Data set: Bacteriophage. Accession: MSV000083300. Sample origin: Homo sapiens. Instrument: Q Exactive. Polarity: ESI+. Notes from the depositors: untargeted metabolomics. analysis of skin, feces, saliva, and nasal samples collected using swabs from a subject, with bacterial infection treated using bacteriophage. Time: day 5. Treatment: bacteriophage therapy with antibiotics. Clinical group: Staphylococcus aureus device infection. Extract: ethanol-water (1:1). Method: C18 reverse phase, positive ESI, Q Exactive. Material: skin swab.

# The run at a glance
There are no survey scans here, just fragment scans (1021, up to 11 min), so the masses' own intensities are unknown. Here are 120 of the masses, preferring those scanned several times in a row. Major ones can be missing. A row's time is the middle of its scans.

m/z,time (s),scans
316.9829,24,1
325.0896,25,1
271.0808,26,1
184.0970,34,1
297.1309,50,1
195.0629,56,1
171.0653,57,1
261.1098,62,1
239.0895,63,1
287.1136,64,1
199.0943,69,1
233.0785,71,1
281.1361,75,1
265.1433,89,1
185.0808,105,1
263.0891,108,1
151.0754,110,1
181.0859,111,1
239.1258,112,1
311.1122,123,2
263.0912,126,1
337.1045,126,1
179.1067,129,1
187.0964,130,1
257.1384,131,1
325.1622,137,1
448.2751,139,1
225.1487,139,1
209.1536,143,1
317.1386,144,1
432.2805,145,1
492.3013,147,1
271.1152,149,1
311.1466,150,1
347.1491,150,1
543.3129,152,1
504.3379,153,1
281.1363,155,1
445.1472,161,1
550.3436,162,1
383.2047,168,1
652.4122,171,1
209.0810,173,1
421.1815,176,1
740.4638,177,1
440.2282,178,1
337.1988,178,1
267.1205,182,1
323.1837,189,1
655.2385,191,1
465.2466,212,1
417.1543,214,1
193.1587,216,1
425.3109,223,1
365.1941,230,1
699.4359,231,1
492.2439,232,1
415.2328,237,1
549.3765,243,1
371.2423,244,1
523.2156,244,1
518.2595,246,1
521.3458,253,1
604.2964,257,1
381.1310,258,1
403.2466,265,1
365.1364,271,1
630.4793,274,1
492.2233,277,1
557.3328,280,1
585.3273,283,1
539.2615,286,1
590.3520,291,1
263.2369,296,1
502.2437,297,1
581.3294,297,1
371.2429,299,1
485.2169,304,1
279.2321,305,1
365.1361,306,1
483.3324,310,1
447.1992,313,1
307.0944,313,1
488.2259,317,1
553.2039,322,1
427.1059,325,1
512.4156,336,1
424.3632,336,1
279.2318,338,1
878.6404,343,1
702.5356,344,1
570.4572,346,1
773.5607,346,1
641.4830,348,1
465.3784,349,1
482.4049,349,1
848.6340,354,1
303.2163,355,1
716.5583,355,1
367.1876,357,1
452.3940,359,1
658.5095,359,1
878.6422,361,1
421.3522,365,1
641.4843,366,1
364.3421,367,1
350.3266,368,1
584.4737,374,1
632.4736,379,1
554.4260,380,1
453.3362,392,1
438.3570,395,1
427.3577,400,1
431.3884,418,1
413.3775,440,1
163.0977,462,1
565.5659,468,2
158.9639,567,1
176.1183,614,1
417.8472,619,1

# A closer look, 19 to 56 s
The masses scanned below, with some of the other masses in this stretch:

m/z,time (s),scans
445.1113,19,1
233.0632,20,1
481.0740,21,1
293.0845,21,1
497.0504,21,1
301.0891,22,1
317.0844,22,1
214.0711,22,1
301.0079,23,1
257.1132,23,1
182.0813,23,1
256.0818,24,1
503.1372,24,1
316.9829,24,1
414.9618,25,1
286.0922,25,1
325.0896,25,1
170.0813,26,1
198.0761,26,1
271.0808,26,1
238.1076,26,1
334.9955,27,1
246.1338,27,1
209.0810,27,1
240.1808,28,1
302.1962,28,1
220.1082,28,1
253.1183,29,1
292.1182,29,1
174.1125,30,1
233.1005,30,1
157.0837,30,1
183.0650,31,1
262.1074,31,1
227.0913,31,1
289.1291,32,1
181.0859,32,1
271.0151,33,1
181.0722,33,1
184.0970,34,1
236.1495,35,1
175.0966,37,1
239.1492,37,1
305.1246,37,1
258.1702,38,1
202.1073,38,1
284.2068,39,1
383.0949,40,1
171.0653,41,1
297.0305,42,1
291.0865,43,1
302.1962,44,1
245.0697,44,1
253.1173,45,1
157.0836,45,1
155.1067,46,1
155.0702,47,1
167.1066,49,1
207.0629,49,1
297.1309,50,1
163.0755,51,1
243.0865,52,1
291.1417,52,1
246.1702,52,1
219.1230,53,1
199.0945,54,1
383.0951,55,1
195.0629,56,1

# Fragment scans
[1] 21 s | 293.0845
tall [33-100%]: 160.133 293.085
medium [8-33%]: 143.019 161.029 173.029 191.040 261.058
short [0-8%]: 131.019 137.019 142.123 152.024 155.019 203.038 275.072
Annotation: Precursor loses CH4O to 261.058.

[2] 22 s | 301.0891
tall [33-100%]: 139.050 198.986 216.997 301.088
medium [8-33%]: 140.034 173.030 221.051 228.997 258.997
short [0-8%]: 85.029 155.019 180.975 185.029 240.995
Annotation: Fragments with one fitting formula: 140.034 C6H6NO3+, 139.050 C6H7N2O2+, 85.029 C4H5O2+.

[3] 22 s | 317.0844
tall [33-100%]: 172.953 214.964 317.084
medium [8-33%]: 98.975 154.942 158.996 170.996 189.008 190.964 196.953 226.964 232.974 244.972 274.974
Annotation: The ion is C11H18NaO9+. This ion alone may not settle the call. Some main peaks are unassigned, so the spectrum may be mixed.

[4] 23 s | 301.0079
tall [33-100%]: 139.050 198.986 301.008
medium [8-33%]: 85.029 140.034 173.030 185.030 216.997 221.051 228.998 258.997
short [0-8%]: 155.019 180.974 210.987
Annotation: Precursor loses C2H2O to 258.997, SO3 to 221.051. Fragments with one fitting formula: 85.029 C4H5O2+.

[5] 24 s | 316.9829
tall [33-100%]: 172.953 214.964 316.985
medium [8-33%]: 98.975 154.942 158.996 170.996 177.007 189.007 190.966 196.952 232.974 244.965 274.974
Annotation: Reads as inorganic or metal-containing ion. (p = 0.80)

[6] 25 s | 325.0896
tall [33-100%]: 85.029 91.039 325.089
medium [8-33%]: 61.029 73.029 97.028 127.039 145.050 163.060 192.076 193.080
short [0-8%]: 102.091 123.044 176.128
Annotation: Fragments with one fitting formula: 163.060 C6H11O5+, 145.050 C6H9O4+, 127.039 C6H7O3+, 123.044 C7H7O2+, 102.091 C5H12NO+, 97.028 C5H5O2+, 91.039 C3H7O3+, 85.029 C4H5O2+, 73.029 C3H5O2+, 61.029 C2H5O2+. Often a marker: 163.060 (hexose oxonium); isomers are possible.

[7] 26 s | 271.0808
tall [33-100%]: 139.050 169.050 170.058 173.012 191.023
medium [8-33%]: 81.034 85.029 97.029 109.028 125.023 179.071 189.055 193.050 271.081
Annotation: Precursor loses C6H10O4 to 125.023, C6H10O5 to 109.028. Fragments with one fitting formula: 169.050 C8H9O4+, 139.050 C6H7N2O2+, 125.023 C6H5O3+, 109.028 C6H5O2+, 97.029 C5H5O2+, 85.029 C4H5O2+, 81.034 C5H5O+.

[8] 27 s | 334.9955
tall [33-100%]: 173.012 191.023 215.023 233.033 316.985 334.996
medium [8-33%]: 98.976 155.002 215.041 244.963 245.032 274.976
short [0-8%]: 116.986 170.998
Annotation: Precursor loses H2O to 316.985.

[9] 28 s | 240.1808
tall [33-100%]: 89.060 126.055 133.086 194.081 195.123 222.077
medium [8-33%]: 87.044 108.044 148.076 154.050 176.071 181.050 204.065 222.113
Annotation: The ion is C10H26NO5+. A better scan would help confirm this.

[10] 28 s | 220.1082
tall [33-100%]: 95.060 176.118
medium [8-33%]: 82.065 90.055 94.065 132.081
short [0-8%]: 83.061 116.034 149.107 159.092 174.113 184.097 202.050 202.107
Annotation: C11H14N3O2+; most likely C11H13N3O2 as [M+H]+. No structure assigned. (p = 0.78).
Annotated peaks:
  m/z 82.065 C5H8N+
  m/z 83.061 C4H7N2+
  m/z 90.055 C3H8NO2+
  m/z 94.065 C6H8N+
  m/z 95.060 C5H7N2+
  m/z 132.081 C9H10N+ (C2H4N2O2 lost)
  m/z 176.118 C10H14N3+ (CO2 lost)

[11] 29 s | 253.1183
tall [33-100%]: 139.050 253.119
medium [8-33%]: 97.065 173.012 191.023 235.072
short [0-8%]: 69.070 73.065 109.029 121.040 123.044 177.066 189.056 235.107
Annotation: C12H17N2O4+; most likely C12H16N2O4 as [M+H]+. No structure assigned. (p = 0.73).
Annotated peaks:
  m/z 69.070 C5H9+
  m/z 73.065 C4H9O+
  m/z 97.065 C6H9O+
  m/z 121.040 C6H5N2O+
  m/z 139.050 C6H7N2O2+
  m/z 177.066 C9H9N2O2+ (C3H8O2 lost)
  m/z 235.107 C12H15N2O3+ (H2O lost)
  m/z 253.119 C12H17N2O4+ precursor

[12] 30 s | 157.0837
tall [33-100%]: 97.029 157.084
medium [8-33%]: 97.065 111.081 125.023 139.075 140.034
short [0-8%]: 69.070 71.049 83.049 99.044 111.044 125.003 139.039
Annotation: Best ion formula, uncertain: C6H14NaO3+. The call may need more than this one scan.

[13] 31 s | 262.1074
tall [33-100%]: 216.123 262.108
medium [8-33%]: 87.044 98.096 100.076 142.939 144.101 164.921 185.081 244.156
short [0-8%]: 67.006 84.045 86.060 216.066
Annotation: Best ion formula, uncertain: C14H16NO4+. A better scan would help confirm this.

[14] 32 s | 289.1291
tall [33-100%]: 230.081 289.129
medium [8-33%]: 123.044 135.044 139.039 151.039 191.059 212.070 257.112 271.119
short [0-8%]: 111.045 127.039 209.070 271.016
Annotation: Best ion formula, uncertain: C14H17N4O3+. A better scan would help confirm this. (p = 0.58).
Annotated peaks:
  m/z 111.045 C6H7O2+
  m/z 123.044 C7H7O2+
  m/z 127.039 C6H7O3+
  m/z 135.044 C8H7O2+
  m/z 139.039 C7H7O3+
  m/z 151.039 C8H7O3+
  m/z 191.059 C10H9NO3+•
  m/z 209.070 C13H9N2O+
  m/z 212.070 C13H10NO2+ (CH7N3O lost)
  m/z 230.081 C13H12NO3+ (CH5N3 lost)
  m/z 271.119 C14H15N4O2+ (H2O lost)
  m/z 289.129 C14H17N4O3+ precursor

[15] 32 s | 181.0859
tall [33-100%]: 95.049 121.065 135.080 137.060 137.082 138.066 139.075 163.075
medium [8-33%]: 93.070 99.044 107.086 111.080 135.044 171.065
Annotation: C10H13O3+; most likely C10H12O3 as [M+H]+. No structure assigned. (p = 0.76).
Ranked candidates for C10H12O3 [M+H]+:
  Coniferyl alcohol, COc1cc(C=CCO)ccc1O, p=0.06
  something else, p=0.94
Annotated peaks:
  m/z 93.070 C7H9+ (C3H4O3 lost)
  m/z 95.049 C6H7O+ (C4H6O2 lost)
  m/z 99.044 C5H7O2+ (C5H6O lost)
  m/z 107.086 C8H11+ (C2H2O3 lost)
  m/z 111.080 C7H11O+ (C3H2O2 lost)
  m/z 121.065 C8H9O+ (C2H4O2 lost)
  m/z 135.044 C8H7O2+ (C2H6O lost)
  m/z 135.080 C9H11O+ (CH2O2 lost)
  m/z 137.060 C8H9O2+ (C2H4O lost)
  m/z 139.075 C8H11O2+ (C2H2O lost)
  m/z 163.075 C10H11O2+ (H2O lost)

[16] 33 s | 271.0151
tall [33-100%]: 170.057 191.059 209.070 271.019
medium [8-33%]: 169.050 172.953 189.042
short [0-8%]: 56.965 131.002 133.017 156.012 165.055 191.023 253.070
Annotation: Precursor loses SO3 to 191.059.

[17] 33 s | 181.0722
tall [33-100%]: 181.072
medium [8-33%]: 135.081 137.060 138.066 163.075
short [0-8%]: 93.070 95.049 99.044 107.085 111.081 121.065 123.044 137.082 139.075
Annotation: C7H9N4O2+; most likely C7H8N4O2 as [M+H]+. No structure assigned.

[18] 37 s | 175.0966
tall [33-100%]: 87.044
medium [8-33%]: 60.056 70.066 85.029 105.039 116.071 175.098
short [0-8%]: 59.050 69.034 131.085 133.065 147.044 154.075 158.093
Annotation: Fragments with one fitting formula: 158.093 C6H12N3O2+, 116.071 C5H10NO2+, 87.044 C4H7O2+, 85.029 C4H5O2+, 70.066 C4H8N+, 69.034 C4H5O+, 59.050 C3H7O+. Often a marker: 70.066 (proline immonium); isomers are possible.

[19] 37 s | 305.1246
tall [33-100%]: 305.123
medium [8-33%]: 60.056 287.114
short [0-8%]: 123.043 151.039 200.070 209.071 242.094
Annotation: C14H17N4O4+; most likely C14H16N4O4 as [M+H]+. No structure assigned. (p = 0.90).
Annotated peaks:
  m/z 123.043 C7H7O2+
  m/z 151.039 C8H7O3+
  m/z 200.070 C12H10NO2+
  m/z 209.071 C13H9N2O+
  m/z 242.094 C13H12N3O2+ (CH5NO2 lost)
  m/z 287.114 C14H15N4O3+ (H2O lost)
  m/z 305.123 C14H17N4O4+ precursor

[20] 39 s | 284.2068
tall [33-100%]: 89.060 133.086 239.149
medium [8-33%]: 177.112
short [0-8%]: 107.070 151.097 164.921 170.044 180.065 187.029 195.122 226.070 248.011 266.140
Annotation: [M+NH4]+ of C12H26O6; best candidate, uncertain: 3,6,9,12,15-Pentaoxaheptadecan-1-ol, CCOCCOCCOCCOCCOCCO. (p = 0.54). Likely class: Organooxygen compounds.
Ranked candidates for C12H26O6 [M+NH4]+:
  3,6,9,12,15-Pentaoxaheptadecan-1-ol, CCOCCOCCOCCOCCOCCO, p=0.54
  something else, p=0.46
Annotated peaks:
  m/z 89.060 C4H9O2+
  m/z 133.086 C6H13O3+
  m/z 151.097 C6H15O4+
  m/z 239.149 C10H23O6+ (C2H7N lost)

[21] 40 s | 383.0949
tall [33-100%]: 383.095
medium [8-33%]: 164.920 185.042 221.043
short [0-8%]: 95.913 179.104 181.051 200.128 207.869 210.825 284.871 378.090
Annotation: The ion is C15H20NaO10+.

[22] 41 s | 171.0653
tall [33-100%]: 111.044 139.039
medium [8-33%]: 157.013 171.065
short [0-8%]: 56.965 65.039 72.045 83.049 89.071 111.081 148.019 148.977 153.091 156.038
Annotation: C8H11O4+; most likely C8H10O4 as [M+H]+. No structure assigned. (p = 0.90).
Annotated peaks:
  m/z 65.039 C5H5+
  m/z 83.049 C5H7O+ (C3H4O3 lost)
  m/z 111.044 C6H7O2+ (C2H4O2 lost)
  m/z 139.039 C7H7O3+ (CH4O lost)
  m/z 171.065 C8H11O4+ precursor

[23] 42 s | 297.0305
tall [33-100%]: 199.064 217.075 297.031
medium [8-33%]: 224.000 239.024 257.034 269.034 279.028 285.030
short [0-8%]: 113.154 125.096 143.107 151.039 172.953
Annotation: Precursor loses SO3 to 217.075.

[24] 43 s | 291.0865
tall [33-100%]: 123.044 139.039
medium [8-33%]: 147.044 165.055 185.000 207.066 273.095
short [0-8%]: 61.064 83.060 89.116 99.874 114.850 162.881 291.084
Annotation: Level 2: epicatechin | C15H14O6 | [M+H]+ | Oc1cc(O)c2c(c1)OC(c1ccc(O)c(O)c1)C(O)C2 Alternative with the same formula: 3`,4,4`,5,7-Pentahydroxyflavan (Oc1cc(O)c2c(c1)OC(c1ccc(O)c(O)c1)CC2O). (Phenylpropanoids and polyketides > Flavonoids).
Annotated peaks:
  m/z 123.044 C7H7O2+
  m/z 139.039 C7H7O3+
  m/z 147.044 C9H7O2+
  m/z 165.055 C9H9O3+
  m/z 207.066 C11H11O4+ (C4H4O2 lost)
  m/z 291.084 C15H15O6+ precursor

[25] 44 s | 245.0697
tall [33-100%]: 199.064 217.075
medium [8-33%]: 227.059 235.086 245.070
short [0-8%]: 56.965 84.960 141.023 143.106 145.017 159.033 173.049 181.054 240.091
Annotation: Reads as metal adduct ion. (p = 0.85)

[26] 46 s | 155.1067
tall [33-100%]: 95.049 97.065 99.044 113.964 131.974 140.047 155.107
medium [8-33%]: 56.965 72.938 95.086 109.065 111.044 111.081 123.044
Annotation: C9H15O2+; most likely C9H14O2 as [M+H]+. No structure assigned. (p = 0.83).
Annotated peaks:
  m/z 95.049 C6H7O+ (C3H8O lost)
  m/z 95.086 C7H11+ (C2H4O2 lost)
  m/z 97.065 C6H9O+ (C3H6O lost)
  m/z 99.044 C5H7O2+ (C4H8 lost)
  m/z 109.065 C7H9O+ (C2H6O lost)
  m/z 111.044 C6H7O2+ (C3H8 lost)
  m/z 111.081 C7H11O+ (C2H4O lost)
  m/z 155.107 C9H15O2+ precursor

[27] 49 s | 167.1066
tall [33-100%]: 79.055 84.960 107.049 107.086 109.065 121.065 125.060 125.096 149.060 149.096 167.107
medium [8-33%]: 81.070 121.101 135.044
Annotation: C10H15O2+; most likely C10H14O2 as [M+H]+. No structure assigned. (p = 0.84).
Annotated peaks:
  m/z 79.055 C6H7+ (C4H8O2 lost)
  m/z 81.070 C6H9+ (C4H6O2 lost)
  m/z 107.049 C7H7O+ (C3H8O lost)
  m/z 107.086 C8H11+ (C2H4O2 lost)
  m/z 109.065 C7H9O+ (C3H6O lost)
  m/z 121.065 C8H9O+ (C2H6O lost)
  m/z 121.101 C9H13+ (CH2O2 lost)
  m/z 125.060 C7H9O2+ (C3H6 lost)
  m/z 125.096 C8H13O+ (C2H2O lost)
  m/z 149.096 C10H13O+ (H2O lost)
  m/z 167.107 C10H15O2+ precursor

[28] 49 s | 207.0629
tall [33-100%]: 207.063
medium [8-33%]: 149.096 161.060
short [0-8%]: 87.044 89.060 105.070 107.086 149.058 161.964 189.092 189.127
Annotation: The ion is C9H12NaO4+. This ion alone may not settle the call.

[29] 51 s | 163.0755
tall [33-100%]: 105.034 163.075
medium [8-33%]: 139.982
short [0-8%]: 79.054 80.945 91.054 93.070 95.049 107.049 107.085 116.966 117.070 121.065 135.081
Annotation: The ion is C10H11O2+. (p = 1.00).
Annotated peaks:
  m/z 105.034 C7H5O+ (C3H6O lost)
  m/z 135.081 C9H11O+ (CO lost)
  m/z 163.075 C10H11O2+ precursor

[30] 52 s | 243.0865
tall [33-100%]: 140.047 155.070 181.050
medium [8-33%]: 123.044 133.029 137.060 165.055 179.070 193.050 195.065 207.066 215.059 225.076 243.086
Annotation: C11H15O6+; most likely C11H14O6 as [M+H]+. No structure assigned. (p = 0.99). Likely class: Organooxygen compounds.
Ranked candidates for C11H14O6 [M+H]+:
  2,3-dihydroxy-1-(4-hydroxy-3,5-dimethoxyphenyl)propan-1-one, COc1cc(C(=O)C(O)CO)cc(OC)c1O, p=0.48
  methyl 2-hydroxy-2-(4-hydroxy-3,5-dimethoxyphenyl)acetate, COC(=O)C(O)c1cc(OC)c(O)c(OC)c1, p=0.04
  something else, p=0.48
Annotated peaks:
  m/z 123.044 C7H7O2+
  m/z 133.029 C8H5O2+
  m/z 137.060 C8H9O2+
  m/z 140.047 C7H8O3+•
  m/z 155.070 C8H11O3+ (C3H4O3 lost)
  m/z 165.055 C9H9O3+ (C2H6O3 lost)
  m/z 179.070 C10H11O3+ (CH2O2 + H2O lost)
  m/z 181.050 C9H9O4+ (C2H6O2 lost)
  m/z 193.050 C10H9O4+
  m/z 195.065 C10H11O4+ (CH4O2 lost)
  m/z 207.066 C11H11O4+ (2 H2O lost)
  m/z 225.076 C11H13O5+ (H2O lost)
  m/z 243.086 C11H15O6+ precursor

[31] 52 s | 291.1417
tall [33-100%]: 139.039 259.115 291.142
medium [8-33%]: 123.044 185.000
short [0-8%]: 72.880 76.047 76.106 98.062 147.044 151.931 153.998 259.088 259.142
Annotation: Precursor loses CH4O to 259.115. Fragments with one fitting formula: 123.044 C7H7O2+. Formula candidates: C11H24NaO7+, score 0.16.

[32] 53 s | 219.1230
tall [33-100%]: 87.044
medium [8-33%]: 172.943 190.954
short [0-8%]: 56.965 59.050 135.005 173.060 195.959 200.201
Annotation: Best ion formula, uncertain: C10H19O5+. (p = 0.51).
Annotated peaks:
  m/z 59.050 C3H7O+
  m/z 87.044 C4H7O2+

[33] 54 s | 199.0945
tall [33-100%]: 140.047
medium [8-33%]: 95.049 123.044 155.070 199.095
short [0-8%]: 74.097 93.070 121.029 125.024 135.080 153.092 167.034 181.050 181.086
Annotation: Best ion formula, uncertain: C8H16NaO4+. This ion alone may not settle the call. Some main peaks are unassigned, so the spectrum may be mixed.

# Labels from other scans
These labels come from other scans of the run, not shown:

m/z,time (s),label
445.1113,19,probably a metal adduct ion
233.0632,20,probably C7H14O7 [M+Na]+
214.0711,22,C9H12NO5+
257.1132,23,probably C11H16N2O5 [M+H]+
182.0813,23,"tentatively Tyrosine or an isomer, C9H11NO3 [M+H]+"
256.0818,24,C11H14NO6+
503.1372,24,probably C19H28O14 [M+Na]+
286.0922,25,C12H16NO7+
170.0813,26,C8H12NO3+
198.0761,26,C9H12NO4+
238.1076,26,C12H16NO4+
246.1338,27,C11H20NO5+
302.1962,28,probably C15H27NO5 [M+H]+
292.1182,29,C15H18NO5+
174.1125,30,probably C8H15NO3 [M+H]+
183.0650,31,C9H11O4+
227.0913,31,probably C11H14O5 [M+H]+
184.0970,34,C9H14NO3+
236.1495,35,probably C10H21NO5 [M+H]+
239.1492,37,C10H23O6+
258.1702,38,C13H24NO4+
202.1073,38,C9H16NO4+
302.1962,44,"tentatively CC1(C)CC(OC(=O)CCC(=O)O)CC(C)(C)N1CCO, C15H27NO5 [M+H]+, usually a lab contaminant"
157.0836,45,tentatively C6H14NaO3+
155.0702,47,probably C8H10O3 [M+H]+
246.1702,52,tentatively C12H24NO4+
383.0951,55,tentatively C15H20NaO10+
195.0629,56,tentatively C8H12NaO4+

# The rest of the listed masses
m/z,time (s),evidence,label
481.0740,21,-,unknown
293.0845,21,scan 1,unknown
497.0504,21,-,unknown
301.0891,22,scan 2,unknown
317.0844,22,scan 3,probably C11H18NaO9+ (the spectrum may be mixed)
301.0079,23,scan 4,unknown
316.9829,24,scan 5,probably an inorganic or metal-containing ion
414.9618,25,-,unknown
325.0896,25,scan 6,unknown
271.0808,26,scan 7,unknown
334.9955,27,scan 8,unknown
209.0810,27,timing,probably [M+H-H2O]+ of the molecule that gives 227.0913 (C11H14O5)
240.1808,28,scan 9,probably C10H26NO5+
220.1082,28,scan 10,probably C11H13N3O2 [M+H]+
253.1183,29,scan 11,probably C12H16N2O4 [M+H]+
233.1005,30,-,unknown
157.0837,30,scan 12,tentatively C6H14NaO3+
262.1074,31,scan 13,tentatively C14H16NO4+
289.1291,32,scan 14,tentatively C14H17N4O3+
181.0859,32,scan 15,probably C10H12O3 [M+H]+
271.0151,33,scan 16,unknown
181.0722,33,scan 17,probably C7H8N4O2 [M+H]+
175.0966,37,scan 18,unknown
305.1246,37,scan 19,probably C14H16N4O4 [M+H]+
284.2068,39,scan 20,"tentatively 3,6,9,12,15-Pentaoxaheptadecan-1-ol, C12H26O6 [M+NH4]+, usually a lab contaminant"
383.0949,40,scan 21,probably C15H20NaO10+
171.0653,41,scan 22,probably C8H10O4 [M+H]+
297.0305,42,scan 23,unknown
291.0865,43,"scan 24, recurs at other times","putatively epicatechin or an isomer, C15H14O6 [M+H]+ (perhaps background, or a peak's tail)"
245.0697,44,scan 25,probably a metal adduct ion
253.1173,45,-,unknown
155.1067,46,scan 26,probably C9H14O2 [M+H]+
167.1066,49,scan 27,probably C10H14O2 [M+H]+
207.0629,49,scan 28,probably C9H12NaO4+
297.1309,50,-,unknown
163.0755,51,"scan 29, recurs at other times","C10H11O2+ (perhaps background, or a peak's tail)"
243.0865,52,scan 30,probably C11H14O6 [M+H]+
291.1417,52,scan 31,unknown
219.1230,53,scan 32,tentatively C10H19O5+
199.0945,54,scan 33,tentatively C8H16NaO4+ (the spectrum may be mixed)

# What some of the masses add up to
- At 31 s, 2 masses probably come from one molecule, C11H14O5: 227.0913 [M+H]+ and 209.0810 [M+H-H2O]+.